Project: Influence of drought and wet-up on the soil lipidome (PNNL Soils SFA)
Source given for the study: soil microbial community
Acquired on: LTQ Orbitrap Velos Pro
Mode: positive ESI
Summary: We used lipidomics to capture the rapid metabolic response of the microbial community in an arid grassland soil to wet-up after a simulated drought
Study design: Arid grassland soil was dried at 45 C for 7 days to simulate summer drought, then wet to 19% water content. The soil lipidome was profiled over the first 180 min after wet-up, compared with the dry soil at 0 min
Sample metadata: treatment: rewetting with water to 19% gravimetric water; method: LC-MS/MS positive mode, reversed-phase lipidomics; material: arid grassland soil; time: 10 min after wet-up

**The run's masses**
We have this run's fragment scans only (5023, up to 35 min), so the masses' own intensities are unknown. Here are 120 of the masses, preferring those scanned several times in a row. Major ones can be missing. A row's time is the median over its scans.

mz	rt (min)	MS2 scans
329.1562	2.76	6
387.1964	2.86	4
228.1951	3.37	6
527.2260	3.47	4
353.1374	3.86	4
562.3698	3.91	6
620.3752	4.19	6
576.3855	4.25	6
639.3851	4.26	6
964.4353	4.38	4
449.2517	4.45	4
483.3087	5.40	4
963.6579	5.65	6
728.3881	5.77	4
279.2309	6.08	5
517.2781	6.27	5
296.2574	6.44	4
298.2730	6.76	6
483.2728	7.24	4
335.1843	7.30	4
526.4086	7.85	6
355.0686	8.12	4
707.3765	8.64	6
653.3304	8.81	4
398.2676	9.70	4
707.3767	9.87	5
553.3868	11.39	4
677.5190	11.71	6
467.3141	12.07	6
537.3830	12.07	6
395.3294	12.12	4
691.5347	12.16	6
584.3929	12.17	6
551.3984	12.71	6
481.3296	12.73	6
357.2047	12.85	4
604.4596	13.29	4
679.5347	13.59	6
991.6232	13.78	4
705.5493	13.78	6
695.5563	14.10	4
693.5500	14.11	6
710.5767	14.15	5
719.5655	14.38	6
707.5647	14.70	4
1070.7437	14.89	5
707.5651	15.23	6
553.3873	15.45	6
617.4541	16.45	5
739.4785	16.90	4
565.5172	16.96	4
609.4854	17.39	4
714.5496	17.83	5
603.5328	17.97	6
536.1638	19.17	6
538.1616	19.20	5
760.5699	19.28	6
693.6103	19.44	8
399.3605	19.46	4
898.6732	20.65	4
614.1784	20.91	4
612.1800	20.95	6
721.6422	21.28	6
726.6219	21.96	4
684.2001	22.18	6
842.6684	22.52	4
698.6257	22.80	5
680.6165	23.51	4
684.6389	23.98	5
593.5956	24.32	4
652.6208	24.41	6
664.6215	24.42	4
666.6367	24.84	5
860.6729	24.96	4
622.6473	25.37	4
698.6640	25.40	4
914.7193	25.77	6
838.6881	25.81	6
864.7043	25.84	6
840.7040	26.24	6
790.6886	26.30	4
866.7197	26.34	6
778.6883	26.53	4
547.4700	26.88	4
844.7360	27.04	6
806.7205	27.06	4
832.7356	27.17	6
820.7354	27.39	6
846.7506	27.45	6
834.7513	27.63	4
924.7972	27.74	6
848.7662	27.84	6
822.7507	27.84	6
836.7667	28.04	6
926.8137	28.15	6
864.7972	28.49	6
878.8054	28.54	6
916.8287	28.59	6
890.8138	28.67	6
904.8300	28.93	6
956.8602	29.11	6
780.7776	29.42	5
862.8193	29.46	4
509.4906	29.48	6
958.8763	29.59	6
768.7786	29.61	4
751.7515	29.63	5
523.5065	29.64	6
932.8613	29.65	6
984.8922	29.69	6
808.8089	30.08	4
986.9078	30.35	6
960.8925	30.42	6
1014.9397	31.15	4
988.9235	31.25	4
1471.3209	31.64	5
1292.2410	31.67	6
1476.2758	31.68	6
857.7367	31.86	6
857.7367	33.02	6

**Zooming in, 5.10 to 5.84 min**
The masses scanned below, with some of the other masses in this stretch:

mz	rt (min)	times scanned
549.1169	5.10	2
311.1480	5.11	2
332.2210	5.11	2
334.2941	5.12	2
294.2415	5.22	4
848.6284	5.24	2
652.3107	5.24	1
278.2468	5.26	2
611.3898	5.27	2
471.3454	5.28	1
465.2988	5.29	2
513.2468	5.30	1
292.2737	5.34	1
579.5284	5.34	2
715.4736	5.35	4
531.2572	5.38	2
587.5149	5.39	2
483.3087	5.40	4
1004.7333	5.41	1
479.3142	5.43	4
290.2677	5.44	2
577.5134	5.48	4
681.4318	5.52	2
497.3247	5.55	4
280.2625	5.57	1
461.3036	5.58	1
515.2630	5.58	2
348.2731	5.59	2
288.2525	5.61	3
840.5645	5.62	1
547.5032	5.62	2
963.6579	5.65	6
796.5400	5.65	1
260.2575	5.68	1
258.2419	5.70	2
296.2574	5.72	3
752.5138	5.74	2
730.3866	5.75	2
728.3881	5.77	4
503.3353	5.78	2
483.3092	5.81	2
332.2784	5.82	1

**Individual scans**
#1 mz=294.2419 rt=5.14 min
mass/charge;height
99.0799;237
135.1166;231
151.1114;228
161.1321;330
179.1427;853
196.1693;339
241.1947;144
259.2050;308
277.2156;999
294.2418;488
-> Composition C18H32NO2+; not identified further.
Peak assignments: 294.2418 C18H32NO2+ (precursor); 277.2156 C18H29O2+ (loss of NH3); 259.2050 C18H27O+ (loss of H2O + NH3); 241.1947 C18H25+ (loss of 2 H2O + NH3); 196.1693 C12H22NO+ (loss of C6H10O); 179.1427 C12H19O+ (loss of C6H13NO); 161.1321 C12H17+ (loss of C6H15NO2); 151.1114 C10H15O+ (loss of C8H17NO); 135.1166 C10H15+ (loss of C8H17NO2); 99.0799 C6H11O+ (loss of C12H21NO)

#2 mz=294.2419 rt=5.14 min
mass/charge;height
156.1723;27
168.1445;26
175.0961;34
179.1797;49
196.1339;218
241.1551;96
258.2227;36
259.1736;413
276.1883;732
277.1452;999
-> Composition C18H32NO2+; not identified further. A better scan would help confirm this. Some main peaks are unassigned, so the spectrum may be mixed.

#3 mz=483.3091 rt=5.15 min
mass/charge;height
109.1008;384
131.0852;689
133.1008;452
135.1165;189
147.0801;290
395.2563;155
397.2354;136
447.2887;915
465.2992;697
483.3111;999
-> Composition C30H43O5+; not identified further.
Peak assignments: 483.3111 C30H43O5+ (precursor); 465.2992 C30H41O4+ (loss of H2O); 447.2887 C30H39O3+ (loss of 2 H2O); 397.2354 C25H33O4+ (loss of C5H10O); 395.2563 C26H35O3+ (loss of C4H8O2); 147.0801 C10H11O+; 135.1165 C10H15+; 133.1008 C10H13+; 131.0852 C10H11+; 109.1008 C8H13+

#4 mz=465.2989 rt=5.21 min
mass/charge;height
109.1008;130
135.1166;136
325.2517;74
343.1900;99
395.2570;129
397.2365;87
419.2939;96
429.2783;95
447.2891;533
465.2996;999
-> Composition C30H41O4+; not identified further.
Peak assignments: 465.2996 C30H41O4+ (precursor); 447.2891 C30H39O3+ (loss of H2O); 429.2783 C30H37O2+ (loss of 2 H2O); 419.2939 C29H39O2+ (loss of CH2O2); 397.2365 C25H33O4+ (loss of C5H8); 395.2570 C26H35O3+ (loss of C4H6O); 343.1900 C21H27O4+ (loss of C9H14); 325.2517 C23H33O+ (loss of C7H8O3); 135.1166 C10H15+; 109.1008 C8H13+

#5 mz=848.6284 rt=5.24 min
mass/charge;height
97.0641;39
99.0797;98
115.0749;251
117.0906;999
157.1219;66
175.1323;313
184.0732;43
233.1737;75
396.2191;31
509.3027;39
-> Likely CC(O)COC(C)COC(C)COC(C)COC(C)COC(C)COC(C)COC(C)COC(C)COC(C)COC(C)COC(C)COC(C)COC(C)CO (C42H86O15, [M+NH4]+). Likely class: Organooxygen compounds.
Possible structures for C42H86O15 [M+NH4]+ (probability): CC(O)COC(C)COC(C)COC(C)COC(C)COC(C)COC(C)COC(C)COC(C)COC(C)COC(C)COC(C)COC(C)COC(C)CO, p=0.77; none of these, p=0.23
Peak assignments: 233.1737 C12H25O4+; 175.1323 C9H19O3+; 157.1219 C9H17O2+; 117.0906 C6H13O2+; 115.0749 C6H11O2+; 99.0797 C6H11O+

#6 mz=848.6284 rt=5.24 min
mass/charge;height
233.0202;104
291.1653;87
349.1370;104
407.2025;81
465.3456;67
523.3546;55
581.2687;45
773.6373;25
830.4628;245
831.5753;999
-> Composition C42H90NO15+; not identified further. A better scan would help confirm this. Some main peaks are unassigned, so the spectrum may be mixed.

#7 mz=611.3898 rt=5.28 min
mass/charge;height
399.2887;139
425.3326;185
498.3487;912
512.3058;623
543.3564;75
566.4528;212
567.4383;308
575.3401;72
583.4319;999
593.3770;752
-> Ion formula probably C35H56NaO7+.

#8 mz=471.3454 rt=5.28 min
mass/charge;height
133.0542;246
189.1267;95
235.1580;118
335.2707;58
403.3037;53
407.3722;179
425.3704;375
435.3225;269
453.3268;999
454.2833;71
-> Composition C30H47O4+; not identified further. Some main peaks are unassigned, so the spectrum may be mixed.

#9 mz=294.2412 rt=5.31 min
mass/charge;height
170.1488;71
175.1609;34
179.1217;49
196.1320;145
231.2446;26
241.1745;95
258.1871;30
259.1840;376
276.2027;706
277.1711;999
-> Composition C18H32NO2+; not identified further. A better scan would help confirm this. Some main peaks are unassigned, so the spectrum may be mixed.

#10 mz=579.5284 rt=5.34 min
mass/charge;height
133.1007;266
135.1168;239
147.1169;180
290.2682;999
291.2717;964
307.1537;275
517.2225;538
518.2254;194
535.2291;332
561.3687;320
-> Possibly a dimer of the ion at 290.2682. Small ions: 147.1169 C11H15+, 135.1168 C10H15+, 133.1007 C10H13+. No confident formula. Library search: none.

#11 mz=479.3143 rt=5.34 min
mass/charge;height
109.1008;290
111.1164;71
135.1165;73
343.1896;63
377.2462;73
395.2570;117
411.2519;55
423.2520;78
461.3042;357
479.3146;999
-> Ion formula probably C31H43O4+. Another ion of the same compound would help confirm this.
Peak assignments: 479.3146 C31H43O4+ (precursor); 461.3042 C31H41O3+ (loss of H2O); 423.2520 C27H35O4+ (loss of C4H8); 411.2519 C26H35O4+ (loss of C5H8); 395.2570 C26H35O3+ (loss of C5H8O); 377.2462 C26H33O2+ (loss of C5H10O2); 343.1896 C21H27O4+ (loss of C10H16); 135.1165 C10H15+; 111.1164 C8H15+; 109.1008 C8H13+

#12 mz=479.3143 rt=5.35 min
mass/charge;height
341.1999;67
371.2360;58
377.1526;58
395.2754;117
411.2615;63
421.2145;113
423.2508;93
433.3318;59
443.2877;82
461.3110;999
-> Ion formula probably C31H43O4+. Another ion of the same compound would help confirm this. Some main peaks are unassigned, so the spectrum may be mixed.

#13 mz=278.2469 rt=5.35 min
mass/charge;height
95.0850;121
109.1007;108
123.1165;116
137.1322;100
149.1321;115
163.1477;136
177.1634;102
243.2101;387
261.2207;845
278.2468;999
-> Composition C18H32NO+; not identified further.
Peak assignments: 278.2468 C18H32NO+ (precursor); 261.2207 C18H29O+ (loss of NH3); 243.2101 C18H27+ (loss of H2O + NH3); 177.1634 C13H21+ (loss of C5H11NO); 163.1477 C12H19+ (loss of C6H13NO); 149.1321 C11H17+ (loss of C7H15NO); 137.1322 C10H17+ (loss of C8H15NO); 123.1165 C9H15+ (loss of C9H17NO); 109.1007 C8H13+ (loss of C10H19NO); 95.0850 C7H11+ (loss of C11H21NO)

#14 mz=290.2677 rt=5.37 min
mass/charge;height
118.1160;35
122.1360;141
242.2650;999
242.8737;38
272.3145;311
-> Ion formula probably C16H36NO3+. Some main peaks are unassigned, so the spectrum may be mixed.

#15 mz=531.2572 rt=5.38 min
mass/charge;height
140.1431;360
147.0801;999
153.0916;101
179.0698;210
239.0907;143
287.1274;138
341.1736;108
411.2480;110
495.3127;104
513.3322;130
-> Small ions: 140.1431 C9H18N+. No confident formula. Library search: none.

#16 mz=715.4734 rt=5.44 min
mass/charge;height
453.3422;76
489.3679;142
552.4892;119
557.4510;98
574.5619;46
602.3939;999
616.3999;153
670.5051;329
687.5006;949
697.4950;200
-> [M+H]+ of C38H62N6O7; a weak lead is Thermoactinoamide A, CCC(C)C1NC(=O)C(CC(C)C)NC(=O)C(CC(C)C)NC(=O)C(CC(C)C)NC(=O)C(C(C)C)NC(=O)C(Cc2ccc(O)cc2)NC1=O or something close to it. Some main peaks are unassigned, so the spectrum may be mixed.

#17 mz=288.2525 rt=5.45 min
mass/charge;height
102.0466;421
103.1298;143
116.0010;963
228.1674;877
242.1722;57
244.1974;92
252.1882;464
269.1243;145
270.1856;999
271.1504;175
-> Ion formula probably C16H34NO3+. A better scan would help confirm this. Some main peaks are unassigned, so the spectrum may be mixed.

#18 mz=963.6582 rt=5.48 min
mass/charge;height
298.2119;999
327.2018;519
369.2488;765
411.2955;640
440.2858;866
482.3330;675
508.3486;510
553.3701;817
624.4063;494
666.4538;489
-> Likely formula C24H43N5O5 ([2M+H]+, ion C48H87N10O10+). Another ion of the same compound would help confirm this.
Peak assignments: 298.2119 C15H28N3O3+

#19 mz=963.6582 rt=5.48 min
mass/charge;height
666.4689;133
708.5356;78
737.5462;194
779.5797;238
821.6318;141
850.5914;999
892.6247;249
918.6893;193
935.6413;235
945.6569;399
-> Likely formula C24H43N5O5 ([2M+H]+, ion C48H87N10O10+). Another ion of the same compound would help confirm this.
Peak assignments: 935.6413 C47H85N9O10+•; 850.5914 C46H76N9O6+

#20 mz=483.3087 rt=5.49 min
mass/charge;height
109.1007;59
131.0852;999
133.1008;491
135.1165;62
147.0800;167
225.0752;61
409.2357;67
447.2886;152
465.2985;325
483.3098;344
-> Composition C30H43O5+; not identified further.
Peak assignments: 483.3098 C30H43O5+ (precursor); 465.2985 C30H41O4+ (loss of H2O); 447.2886 C30H39O3+ (loss of 2 H2O); 409.2357 C26H33O4+ (loss of C4H10O); 225.0752 C11H13O5+; 147.0800 C10H11O+; 135.1165 C10H15+; 133.1008 C10H13+; 131.0852 C10H11+; 109.1007 C8H13+

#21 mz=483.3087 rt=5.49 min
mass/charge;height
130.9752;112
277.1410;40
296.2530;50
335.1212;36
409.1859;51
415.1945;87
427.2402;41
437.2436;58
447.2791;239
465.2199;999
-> Composition C30H43O5+; not identified further. A better scan would help confirm this. Some main peaks are unassigned, so the spectrum may be mixed.

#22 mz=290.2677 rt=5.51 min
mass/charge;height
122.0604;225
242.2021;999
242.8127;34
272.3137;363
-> Ion formula probably C16H36NO3+. A better scan would help confirm this. Some main peaks are unassigned, so the spectrum may be mixed.

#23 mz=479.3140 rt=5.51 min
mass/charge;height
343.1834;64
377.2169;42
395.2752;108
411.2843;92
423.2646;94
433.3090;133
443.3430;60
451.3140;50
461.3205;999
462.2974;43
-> Ion formula probably C31H43O4+. Another ion of the same compound would help confirm this. Some main peaks are unassigned, so the spectrum may be mixed.

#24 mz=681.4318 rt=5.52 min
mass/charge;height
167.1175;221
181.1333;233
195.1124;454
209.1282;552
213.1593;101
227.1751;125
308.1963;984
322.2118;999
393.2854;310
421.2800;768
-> Ion formula probably C37H57N6O6+.
Peak assignments: 421.2800 C22H37N4O4+; 393.2854 C21H37N4O3+; 322.2118 C17H28N3O3+; 308.1963 C16H26N3O3+; 227.1751 C12H23N2O2+; 213.1593 C11H21N2O2+; 209.1282 C11H17N2O2+; 195.1124 C10H15N2O2+; 181.1333 C10H17N2O+; 167.1175 C9H15N2O+

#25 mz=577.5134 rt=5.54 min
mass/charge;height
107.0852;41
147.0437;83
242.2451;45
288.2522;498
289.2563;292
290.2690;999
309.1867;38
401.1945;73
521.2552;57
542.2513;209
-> Candidate ion formulas, none certain: C32H69N2O6+ 0.09. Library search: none.

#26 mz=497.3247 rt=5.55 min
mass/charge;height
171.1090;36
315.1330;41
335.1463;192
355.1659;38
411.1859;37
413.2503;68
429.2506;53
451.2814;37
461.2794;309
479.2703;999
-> Ion formula probably C31H45O5+. A better scan would help confirm this. Some main peaks are unassigned, so the spectrum may be mixed.

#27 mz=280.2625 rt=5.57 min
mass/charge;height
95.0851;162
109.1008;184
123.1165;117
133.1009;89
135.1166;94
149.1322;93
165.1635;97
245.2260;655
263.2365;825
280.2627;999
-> Composition C18H34NO+; not identified further.
Peak assignments: 280.2627 C18H34NO+ (precursor); 263.2365 C18H31O+ (loss of NH3); 245.2260 C18H29+ (loss of H2O + NH3); 165.1635 C12H21+ (loss of C6H13NO); 149.1322 C11H17+ (loss of C7H17NO); 135.1166 C10H15+ (loss of C8H19NO); 133.1009 C10H13+; 123.1165 C9H15+ (loss of C9H19NO); 109.1008 C8H13+ (loss of C10H21NO); 95.0851 C7H11+ (loss of C11H23NO)

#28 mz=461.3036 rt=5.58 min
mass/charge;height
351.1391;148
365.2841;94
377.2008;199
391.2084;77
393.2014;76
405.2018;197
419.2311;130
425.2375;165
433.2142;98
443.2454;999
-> Ion formula probably C31H41O3+. May be an in-source fragment. Some main peaks are unassigned, so the spectrum may be mixed.

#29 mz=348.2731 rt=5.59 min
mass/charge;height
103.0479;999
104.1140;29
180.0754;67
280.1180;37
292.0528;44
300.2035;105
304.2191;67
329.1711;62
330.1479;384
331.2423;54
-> Ion formula probably C18H38NO5+. A better scan would help confirm this. Some main peaks are unassigned, so the spectrum may be mixed.

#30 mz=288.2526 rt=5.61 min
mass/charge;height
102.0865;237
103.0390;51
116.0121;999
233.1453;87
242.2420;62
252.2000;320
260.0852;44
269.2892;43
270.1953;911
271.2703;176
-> Ion formula probably C16H34NO3+. Some main peaks are unassigned, so the spectrum may be mixed.

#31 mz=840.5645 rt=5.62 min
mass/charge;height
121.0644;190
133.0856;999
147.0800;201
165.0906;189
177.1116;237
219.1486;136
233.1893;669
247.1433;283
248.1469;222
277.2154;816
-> Likely formula C42H78O15 ([M+NH4]+, ion C42H82NO15+).
Possible structures for C42H78O15 [M+NH4]+ (probability): Triton X-100.14, CC(C)(C)CC(C)(C)c1ccc(OCCOCCOCCOCCOCCOCCOCCOCCOCCOCCOCCOCCOCCOCCO)cc1, p=0.45; CCCCCCCCc1ccc(OCCOCCOCCOCCOCCOCCOCCOCCOCCOCCOCCOCCOCCOCCO)cc1, p=0.15; none of these, p=0.40
Peak assignments: 277.2154 C18H29O2+; 233.1893 C16H25O+; 177.1116 C8H17O4+; 165.0906 C10H13O2+; 147.0800 C10H11O+; 133.0856 C6H13O3+; 121.0644 C8H9O+

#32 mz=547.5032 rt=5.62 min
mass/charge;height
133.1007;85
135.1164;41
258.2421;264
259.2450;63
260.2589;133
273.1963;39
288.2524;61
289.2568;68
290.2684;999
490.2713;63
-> Small ions: 133.1007 C10H13+. Candidate ion formulas, none certain: C31H67N2O5+ 0.33. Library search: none.

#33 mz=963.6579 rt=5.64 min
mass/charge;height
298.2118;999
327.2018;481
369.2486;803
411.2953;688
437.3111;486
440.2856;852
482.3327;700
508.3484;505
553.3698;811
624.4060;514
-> Likely formula C24H43N5O5 ([2M+H]+, ion C48H87N10O10+). Another ion of the same compound would help confirm this.
Peak assignments: 298.2118 C15H28N3O3+

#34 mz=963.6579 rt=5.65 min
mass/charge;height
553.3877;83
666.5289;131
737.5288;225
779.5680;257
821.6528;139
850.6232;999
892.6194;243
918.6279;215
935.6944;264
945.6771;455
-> Likely formula C24H43N5O5 ([2M+H]+, ion C48H87N10O10+). Likely class: Carboxylic acids and derivatives. Another ion of the same compound would help confirm this.
Peak assignments: 892.6194 C45H82N9O9+ (loss of C3H5NO)

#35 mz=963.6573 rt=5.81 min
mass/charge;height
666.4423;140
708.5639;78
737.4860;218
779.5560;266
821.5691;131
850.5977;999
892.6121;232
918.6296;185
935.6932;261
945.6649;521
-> Ion formula probably C48H87N10O10+. Another ion of the same compound would help confirm this.
Peak assignments: 892.6121 C46H82N7O10+ (loss of C2H5N3); 850.5977 C44H80N7O9+ (loss of C4H7N3O); 821.5691 C43H77N6O9+ (loss of C5H10N4O)

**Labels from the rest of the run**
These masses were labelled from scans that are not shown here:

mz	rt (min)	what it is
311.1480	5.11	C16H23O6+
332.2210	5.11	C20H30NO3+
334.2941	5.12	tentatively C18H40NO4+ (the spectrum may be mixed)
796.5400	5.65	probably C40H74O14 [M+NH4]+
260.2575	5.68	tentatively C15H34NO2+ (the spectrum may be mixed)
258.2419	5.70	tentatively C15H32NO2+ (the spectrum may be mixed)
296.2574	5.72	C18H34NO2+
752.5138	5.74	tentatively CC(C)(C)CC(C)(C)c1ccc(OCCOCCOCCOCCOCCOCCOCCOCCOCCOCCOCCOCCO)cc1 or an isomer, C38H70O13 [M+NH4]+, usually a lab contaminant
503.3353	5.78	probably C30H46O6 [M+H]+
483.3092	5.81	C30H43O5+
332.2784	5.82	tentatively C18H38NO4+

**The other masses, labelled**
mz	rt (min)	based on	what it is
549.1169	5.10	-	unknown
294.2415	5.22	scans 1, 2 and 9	C18H32NO2+
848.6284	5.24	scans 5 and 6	likely CC(O)COC(C)COC(C)COC(C)COC(C)COC(C)COC(C)COC(C)COC(C)COC(C)COC(C)COC(C)COC(C)COC(C)CO, C42H86O15 [M+NH4]+, usually a lab contaminant
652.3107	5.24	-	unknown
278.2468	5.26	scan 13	C18H32NO+
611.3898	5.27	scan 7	tentatively C35H56NaO7+
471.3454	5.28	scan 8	probably C30H47O4+ (the spectrum may be mixed)
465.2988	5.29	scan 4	C30H41O4+
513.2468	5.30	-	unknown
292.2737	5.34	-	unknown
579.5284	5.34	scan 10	unknown
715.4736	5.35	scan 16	tentatively Thermoactinoamide A or an isomer, C38H62N6O7 [M+H]+ (the spectrum may be mixed)
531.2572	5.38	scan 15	unknown
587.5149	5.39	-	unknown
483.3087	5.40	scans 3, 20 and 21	C30H43O5+
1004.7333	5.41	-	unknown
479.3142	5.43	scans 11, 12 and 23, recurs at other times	tentatively C31H43O4+ (perhaps background, or a peak's tail)
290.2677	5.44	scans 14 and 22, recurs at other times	tentatively C16H36NO3+ (the spectrum may be mixed) (perhaps background, or a peak's tail)
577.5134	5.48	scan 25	unknown
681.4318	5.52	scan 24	tentatively C37H57N6O6+
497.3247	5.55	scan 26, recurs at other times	tentatively C31H45O5+ (the spectrum may be mixed) (perhaps background, or a peak's tail)
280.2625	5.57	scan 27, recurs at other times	C18H34NO+ (perhaps background, or a peak's tail)
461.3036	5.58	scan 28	tentatively C31H41O3+ (the spectrum may be mixed)
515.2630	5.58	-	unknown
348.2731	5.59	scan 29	tentatively C18H38NO5+ (the spectrum may be mixed)
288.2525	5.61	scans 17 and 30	tentatively C16H34NO3+ (the spectrum may be mixed)
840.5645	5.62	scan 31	probably C42H78O15 [M+NH4]+
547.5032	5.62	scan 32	unknown
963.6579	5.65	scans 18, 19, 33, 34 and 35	probably C24H43N5O5 [2M+H]+
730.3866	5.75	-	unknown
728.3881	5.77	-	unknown